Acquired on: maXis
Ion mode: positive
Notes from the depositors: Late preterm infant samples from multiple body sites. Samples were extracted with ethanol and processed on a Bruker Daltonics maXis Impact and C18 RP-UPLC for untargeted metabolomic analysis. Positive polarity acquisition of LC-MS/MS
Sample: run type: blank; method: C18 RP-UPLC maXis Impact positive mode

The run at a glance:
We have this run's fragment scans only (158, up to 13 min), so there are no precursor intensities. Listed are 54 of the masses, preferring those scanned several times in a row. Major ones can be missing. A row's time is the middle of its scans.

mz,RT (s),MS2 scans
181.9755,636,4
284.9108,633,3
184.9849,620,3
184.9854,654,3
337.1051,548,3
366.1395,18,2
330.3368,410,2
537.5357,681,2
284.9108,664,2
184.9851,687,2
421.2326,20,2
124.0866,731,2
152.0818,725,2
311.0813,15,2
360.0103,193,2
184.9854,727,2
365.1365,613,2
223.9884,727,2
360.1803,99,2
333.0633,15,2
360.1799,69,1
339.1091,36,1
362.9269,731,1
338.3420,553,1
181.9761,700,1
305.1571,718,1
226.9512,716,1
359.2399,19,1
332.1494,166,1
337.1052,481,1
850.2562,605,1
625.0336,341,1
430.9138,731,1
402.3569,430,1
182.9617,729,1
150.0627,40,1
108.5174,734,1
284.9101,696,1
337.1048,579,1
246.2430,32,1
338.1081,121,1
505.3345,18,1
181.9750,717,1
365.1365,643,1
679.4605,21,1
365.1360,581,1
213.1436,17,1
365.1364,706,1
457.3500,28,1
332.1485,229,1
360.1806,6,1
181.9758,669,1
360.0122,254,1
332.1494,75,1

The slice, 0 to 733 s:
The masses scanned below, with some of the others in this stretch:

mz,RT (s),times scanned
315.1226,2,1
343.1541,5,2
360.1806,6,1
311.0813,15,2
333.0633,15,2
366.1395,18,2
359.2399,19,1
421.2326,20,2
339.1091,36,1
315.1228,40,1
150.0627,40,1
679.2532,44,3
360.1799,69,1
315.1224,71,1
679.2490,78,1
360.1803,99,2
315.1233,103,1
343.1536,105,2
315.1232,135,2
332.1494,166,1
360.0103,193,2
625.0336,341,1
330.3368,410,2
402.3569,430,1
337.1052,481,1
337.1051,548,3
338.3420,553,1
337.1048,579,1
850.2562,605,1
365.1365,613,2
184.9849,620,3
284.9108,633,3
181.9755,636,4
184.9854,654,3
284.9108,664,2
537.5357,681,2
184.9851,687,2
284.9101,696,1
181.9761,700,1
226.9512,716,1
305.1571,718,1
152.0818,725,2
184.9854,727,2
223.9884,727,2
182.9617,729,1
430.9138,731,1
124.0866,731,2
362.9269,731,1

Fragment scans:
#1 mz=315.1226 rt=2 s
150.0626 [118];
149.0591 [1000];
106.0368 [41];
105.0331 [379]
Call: Tentatively Diethylene glycol dibenzoate, O=C(OCCOCCOC(=O)c1ccccc1)c1ccccc1 (C18H18O5, [M+H]+). Confidence 0.56.
Annotated peaks:
  105.0331 C7H5O+
  149.0591 C9H9O2+
Structure candidates for C18H18O5 [M+H]+, most likely first:
  0.56 Diethylene glycol dibenzoate, O=C(OCCOCCOC(=O)c1ccccc1)c1ccccc1
  0.44 none of these

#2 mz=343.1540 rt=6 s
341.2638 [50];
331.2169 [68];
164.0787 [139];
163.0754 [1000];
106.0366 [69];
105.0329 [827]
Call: Tentatively Di(propylene glycol) dibenzoate, CC(COCC(C)OC(=O)c1ccccc1)OC(=O)c1ccccc1 (C20H22O5, [M+H]+). Confidence 0.61.
Annotated peaks:
  105.0329 C7H5O+
  163.0754 C10H11O2+
Structure candidates for C20H22O5 [M+H]+, most likely first:
  0.61 Di(propylene glycol) dibenzoate, CC(COCC(C)OC(=O)c1ccccc1)OC(=O)c1ccccc1
  0.11 2-(2-benzoyloxypropoxy)propyl benzoate, CC(COC(=O)c1ccccc1)OCC(C)OC(=O)c1ccccc1
  0.10 3-(3-benzoyloxypropoxy)propyl benzoate, O=C(OCCCOCCCOC(=O)c1ccccc1)c1ccccc1
  0.09 2-(1-benzoyloxypropan-2-yloxy)propyl benzoate, CC(COC(=O)c1ccccc1)OC(C)COC(=O)c1ccccc1
  0.09 none of these

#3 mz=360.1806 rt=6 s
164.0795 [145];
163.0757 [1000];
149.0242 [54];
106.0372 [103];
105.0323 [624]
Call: Tentatively Di(propylene glycol) dibenzoate, CC(COCC(C)OC(=O)c1ccccc1)OC(=O)c1ccccc1 (C20H22O5, [M+NH4]+). Confidence 0.63.
Annotated peaks:
  105.0323 C7H5O+
  149.0242 C8H5O3+
  163.0757 C10H11O2+
Structure candidates for C20H22O5 [M+NH4]+, most likely first:
  0.63 Di(propylene glycol) dibenzoate, CC(COCC(C)OC(=O)c1ccccc1)OC(=O)c1ccccc1
  0.14 2-(2-benzoyloxypropoxy)propyl benzoate, CC(COC(=O)c1ccccc1)OCC(C)OC(=O)c1ccccc1
  0.06 2-(1-benzoyloxypropan-2-yloxy)propyl benzoate, CC(COC(=O)c1ccccc1)OC(C)COC(=O)c1ccccc1
  0.04 3-(3-benzoyloxypropoxy)propyl benzoate, O=C(OCCCOCCCOC(=O)c1ccccc1)c1ccccc1
  0.13 none of these

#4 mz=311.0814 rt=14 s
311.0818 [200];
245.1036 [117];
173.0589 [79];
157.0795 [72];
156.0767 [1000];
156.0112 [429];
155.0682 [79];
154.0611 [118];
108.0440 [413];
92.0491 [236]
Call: Neutral formula C12H14N4O4S ([M+H]+); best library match Sulfadimethoxine, SMILES COc1cc(NS(=O)(=O)c2ccc(N)cc2)nc(OC)n1. The spectrum does not separate it from Sulfadoxine (COc1ncnc(NS(=O)(=O)c2ccc(N)cc2)c1OC).
Annotated peaks:
  92.0491 C6H6N+
  108.0440 C6H6NO+
  154.0611 C6H8N3O2+
  156.0112 C6H6NO2S+
  156.0767 C6H10N3O2+
  245.1036 C12H13N4O2+ (H2O2S lost)
  311.0818 C12H15N4O4S+ (precursor)

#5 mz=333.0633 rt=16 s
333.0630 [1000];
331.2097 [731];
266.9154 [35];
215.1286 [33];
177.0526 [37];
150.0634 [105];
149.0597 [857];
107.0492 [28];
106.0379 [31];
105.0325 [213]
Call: Elutes with scan 4, and the two masses fit one molecule, C12H14N4O4S, as [M+H]+ there and [M+Na]+ here. [M+Na]+ of C12H14N4O4S, probably Sulfadimethoxine, COc1cc(NS(=O)(=O)c2ccc(N)cc2)nc(OC)n1. Another ion of the same compound would help confirm this. Confidence 0.74.
Annotated peaks:
  149.0597 C9H9O2+
  177.0526 C8H10NaO3+
  333.0630 C12H14N4NaO4S+ (precursor)

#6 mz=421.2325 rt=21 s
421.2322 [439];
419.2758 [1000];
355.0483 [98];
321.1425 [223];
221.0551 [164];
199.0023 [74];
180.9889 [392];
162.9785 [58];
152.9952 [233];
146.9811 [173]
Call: Tentative composition C18H39NaO7P+.

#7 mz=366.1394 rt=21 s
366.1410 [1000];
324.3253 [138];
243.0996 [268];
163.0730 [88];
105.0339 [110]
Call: The ion is C14H24NO10+. This scan alone may not settle the call.

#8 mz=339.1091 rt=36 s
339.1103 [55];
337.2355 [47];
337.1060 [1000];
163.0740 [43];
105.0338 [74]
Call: [M+Na]+ of C18H18O5; a weak lead is Diethylene glycol dibenzoate, O=C(OCCOCCOC(=O)c1ccccc1)c1ccccc1 or something close to it. The selected precursor is its M+2 isotope peak. Confidence 0.50.

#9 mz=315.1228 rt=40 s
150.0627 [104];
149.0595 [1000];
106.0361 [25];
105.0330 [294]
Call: Tentatively Diethylene glycol dibenzoate, O=C(OCCOCCOC(=O)c1ccccc1)c1ccccc1 (C18H18O5, [M+H]+). Confidence 0.56.
Annotated peaks:
  105.0330 C7H5O+
  149.0595 C9H9O2+
Structure candidates for C18H18O5 [M+H]+, most likely first:
  0.56 Diethylene glycol dibenzoate, O=C(OCCOCCOC(=O)c1ccccc1)c1ccccc1
  0.44 none of these

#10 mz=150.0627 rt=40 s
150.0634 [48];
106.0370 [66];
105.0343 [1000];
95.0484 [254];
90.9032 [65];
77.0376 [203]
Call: The ion is C9H9O2+. The selected precursor is its M+1 isotope peak. Confidence 0.97.

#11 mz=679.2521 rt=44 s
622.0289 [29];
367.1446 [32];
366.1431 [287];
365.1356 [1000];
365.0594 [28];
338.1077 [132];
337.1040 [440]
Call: Tentative formulas, best first: C40H39O10+ 0.11.

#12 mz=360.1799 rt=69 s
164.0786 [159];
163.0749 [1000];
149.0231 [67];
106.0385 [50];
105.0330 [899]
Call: Tentatively Di(propylene glycol) dibenzoate, CC(COCC(C)OC(=O)c1ccccc1)OC(=O)c1ccccc1 (C20H22O5, [M+NH4]+). Confidence 0.63. Likely class: Benzene and substituted derivatives.
Annotated peaks:
  105.0330 C7H5O+
  149.0231 C8H5O3+
  163.0749 C10H11O2+
Structure candidates for C20H22O5 [M+NH4]+, most likely first:
  0.63 Di(propylene glycol) dibenzoate, CC(COCC(C)OC(=O)c1ccccc1)OC(=O)c1ccccc1
  0.14 2-(2-benzoyloxypropoxy)propyl benzoate, CC(COC(=O)c1ccccc1)OCC(C)OC(=O)c1ccccc1
  0.06 2-(1-benzoyloxypropan-2-yloxy)propyl benzoate, CC(COC(=O)c1ccccc1)OC(C)COC(=O)c1ccccc1
  0.04 3-(3-benzoyloxypropoxy)propyl benzoate, O=C(OCCCOCCCOC(=O)c1ccccc1)c1ccccc1
  0.13 none of these

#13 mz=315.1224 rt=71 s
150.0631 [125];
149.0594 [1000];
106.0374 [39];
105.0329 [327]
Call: Tentatively Diethylene glycol dibenzoate, O=C(OCCOCCOC(=O)c1ccccc1)c1ccccc1 (C18H18O5, [M+H]+). Confidence 0.56.
Annotated peaks:
  105.0329 C7H5O+
  149.0594 C9H9O2+
Structure candidates for C18H18O5 [M+H]+, most likely first:
  0.56 Diethylene glycol dibenzoate, O=C(OCCOCCOC(=O)c1ccccc1)c1ccccc1
  0.44 none of these

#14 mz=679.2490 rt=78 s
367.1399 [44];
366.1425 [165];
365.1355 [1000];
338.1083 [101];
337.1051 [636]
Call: Tentative formulas, best first: C29H43O18+ 0.11.

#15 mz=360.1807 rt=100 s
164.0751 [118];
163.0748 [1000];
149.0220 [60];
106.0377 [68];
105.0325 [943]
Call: Tentatively Di(propylene glycol) dibenzoate, CC(COCC(C)OC(=O)c1ccccc1)OC(=O)c1ccccc1 (C20H22O5, [M+NH4]+). Confidence 0.63. Likely class: Benzene and substituted derivatives.
Annotated peaks:
  105.0325 C7H5O+
  149.0220 C8H5O3+
  163.0748 C10H11O2+
Structure candidates for C20H22O5 [M+NH4]+, most likely first:
  0.63 Di(propylene glycol) dibenzoate, CC(COCC(C)OC(=O)c1ccccc1)OC(=O)c1ccccc1
  0.14 2-(2-benzoyloxypropoxy)propyl benzoate, CC(COC(=O)c1ccccc1)OCC(C)OC(=O)c1ccccc1
  0.06 2-(1-benzoyloxypropan-2-yloxy)propyl benzoate, CC(COC(=O)c1ccccc1)OC(C)COC(=O)c1ccccc1
  0.04 3-(3-benzoyloxypropoxy)propyl benzoate, O=C(OCCCOCCCOC(=O)c1ccccc1)c1ccccc1
  0.13 none of these

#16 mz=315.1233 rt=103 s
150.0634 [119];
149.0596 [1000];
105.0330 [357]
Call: Tentatively Diethylene glycol dibenzoate, O=C(OCCOCCOC(=O)c1ccccc1)c1ccccc1 (C18H18O5, [M+H]+). Confidence 0.56.
Annotated peaks:
  105.0330 C7H5O+
  149.0596 C9H9O2+
Structure candidates for C18H18O5 [M+H]+, most likely first:
  0.56 Diethylene glycol dibenzoate, O=C(OCCOCCOC(=O)c1ccccc1)c1ccccc1
  0.44 none of these

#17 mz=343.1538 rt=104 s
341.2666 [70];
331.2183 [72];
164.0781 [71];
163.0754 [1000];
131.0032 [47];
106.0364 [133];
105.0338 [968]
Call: Tentatively Di(propylene glycol) dibenzoate, CC(COCC(C)OC(=O)c1ccccc1)OC(=O)c1ccccc1 (C20H22O5, [M+H]+). Confidence 0.60. Likely class: Benzene and substituted derivatives.
Annotated peaks:
  105.0338 C7H5O+
  163.0754 C10H11O2+
Structure candidates for C20H22O5 [M+H]+, most likely first:
  0.60 Di(propylene glycol) dibenzoate, CC(COCC(C)OC(=O)c1ccccc1)OC(=O)c1ccccc1
  0.11 2-(2-benzoyloxypropoxy)propyl benzoate, CC(COC(=O)c1ccccc1)OCC(C)OC(=O)c1ccccc1
  0.10 3-(3-benzoyloxypropoxy)propyl benzoate, O=C(OCCCOCCCOC(=O)c1ccccc1)c1ccccc1
  0.09 2-(1-benzoyloxypropan-2-yloxy)propyl benzoate, CC(COC(=O)c1ccccc1)OC(C)COC(=O)c1ccccc1
  0.10 none of these

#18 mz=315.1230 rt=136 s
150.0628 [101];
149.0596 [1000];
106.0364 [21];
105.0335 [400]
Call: Tentatively Diethylene glycol dibenzoate, O=C(OCCOCCOC(=O)c1ccccc1)c1ccccc1 (C18H18O5, [M+H]+). Confidence 0.56.
Annotated peaks:
  105.0335 C7H5O+
  149.0596 C9H9O2+
Structure candidates for C18H18O5 [M+H]+, most likely first:
  0.56 Diethylene glycol dibenzoate, O=C(OCCOCCOC(=O)c1ccccc1)c1ccccc1
  0.44 none of these

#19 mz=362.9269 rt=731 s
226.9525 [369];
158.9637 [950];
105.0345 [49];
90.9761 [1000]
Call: Reads as salt cluster ion. Confidence 0.80.

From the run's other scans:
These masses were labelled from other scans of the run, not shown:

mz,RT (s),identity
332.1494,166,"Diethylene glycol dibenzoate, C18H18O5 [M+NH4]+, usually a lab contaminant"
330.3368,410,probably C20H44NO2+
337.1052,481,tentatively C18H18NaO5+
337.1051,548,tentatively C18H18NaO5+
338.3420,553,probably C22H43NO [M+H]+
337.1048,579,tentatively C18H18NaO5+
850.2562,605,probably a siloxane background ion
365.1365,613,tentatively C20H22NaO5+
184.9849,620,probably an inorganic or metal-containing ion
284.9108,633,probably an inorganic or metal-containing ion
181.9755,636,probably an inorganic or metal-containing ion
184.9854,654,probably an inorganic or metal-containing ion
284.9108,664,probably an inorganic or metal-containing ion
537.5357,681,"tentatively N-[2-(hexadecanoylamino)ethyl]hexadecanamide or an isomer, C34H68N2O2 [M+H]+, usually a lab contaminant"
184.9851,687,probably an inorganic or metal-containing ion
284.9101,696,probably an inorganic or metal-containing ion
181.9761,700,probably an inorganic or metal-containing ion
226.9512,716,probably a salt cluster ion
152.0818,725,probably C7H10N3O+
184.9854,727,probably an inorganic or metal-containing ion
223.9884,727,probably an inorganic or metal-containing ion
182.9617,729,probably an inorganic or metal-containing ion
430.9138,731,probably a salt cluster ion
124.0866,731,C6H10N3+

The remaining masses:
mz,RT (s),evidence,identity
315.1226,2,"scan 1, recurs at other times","tentatively Diethylene glycol dibenzoate, C18H18O5 [M+H]+, usually a lab contaminant (perhaps background, or a peak's tail)"
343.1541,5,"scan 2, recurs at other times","tentatively Di(propylene glycol) dibenzoate, C20H22O5 [M+H]+, usually a lab contaminant (perhaps background, or a peak's tail)"
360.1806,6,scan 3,"tentatively Di(propylene glycol) dibenzoate, C20H22O5 [M+NH4]+, usually a lab contaminant"
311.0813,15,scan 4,"putatively Sulfadimethoxine or an isomer, C12H14N4O4S [M+H]+, often an added standard"
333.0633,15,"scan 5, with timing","probably [M+Na]+ of the molecule that gives 311.0813 (putatively Sulfadimethoxine or an isomer), often an added standard"
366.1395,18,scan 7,probably C14H24NO10+
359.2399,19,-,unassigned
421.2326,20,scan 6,tentatively C18H39NaO7P+
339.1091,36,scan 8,perhaps an isotope peak of C18H18NaO5+
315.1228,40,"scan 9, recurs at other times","tentatively Diethylene glycol dibenzoate, C18H18O5 [M+H]+, usually a lab contaminant (perhaps background, or a peak's tail)"
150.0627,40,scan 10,perhaps an isotope peak of C9H9O2+
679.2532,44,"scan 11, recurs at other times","unassigned (perhaps background, or a peak's tail)"
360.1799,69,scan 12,"tentatively Di(propylene glycol) dibenzoate, C20H22O5 [M+NH4]+, usually a lab contaminant"
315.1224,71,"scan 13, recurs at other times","tentatively Diethylene glycol dibenzoate, C18H18O5 [M+H]+, usually a lab contaminant (perhaps background, or a peak's tail)"
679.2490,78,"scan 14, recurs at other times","unassigned (perhaps background, or a peak's tail)"
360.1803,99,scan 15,"tentatively Di(propylene glycol) dibenzoate, C20H22O5 [M+NH4]+, usually a lab contaminant"
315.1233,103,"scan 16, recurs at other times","tentatively Diethylene glycol dibenzoate, C18H18O5 [M+H]+, usually a lab contaminant (perhaps background, or a peak's tail)"
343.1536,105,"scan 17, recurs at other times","tentatively Di(propylene glycol) dibenzoate, C20H22O5 [M+H]+, usually a lab contaminant (perhaps background, or a peak's tail)"
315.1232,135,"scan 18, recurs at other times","tentatively Diethylene glycol dibenzoate, C18H18O5 [M+H]+, usually a lab contaminant (perhaps background, or a peak's tail)"
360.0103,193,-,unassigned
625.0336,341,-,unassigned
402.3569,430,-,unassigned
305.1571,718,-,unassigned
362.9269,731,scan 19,probably a salt cluster ion

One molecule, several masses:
- At 15 s, 2 masses probably come from one molecule, putatively Sulfadimethoxine or an isomer (C12H14N4O4S), often an added standard: 311.0813 [M+H]+ and 333.0633 [M+Na]+.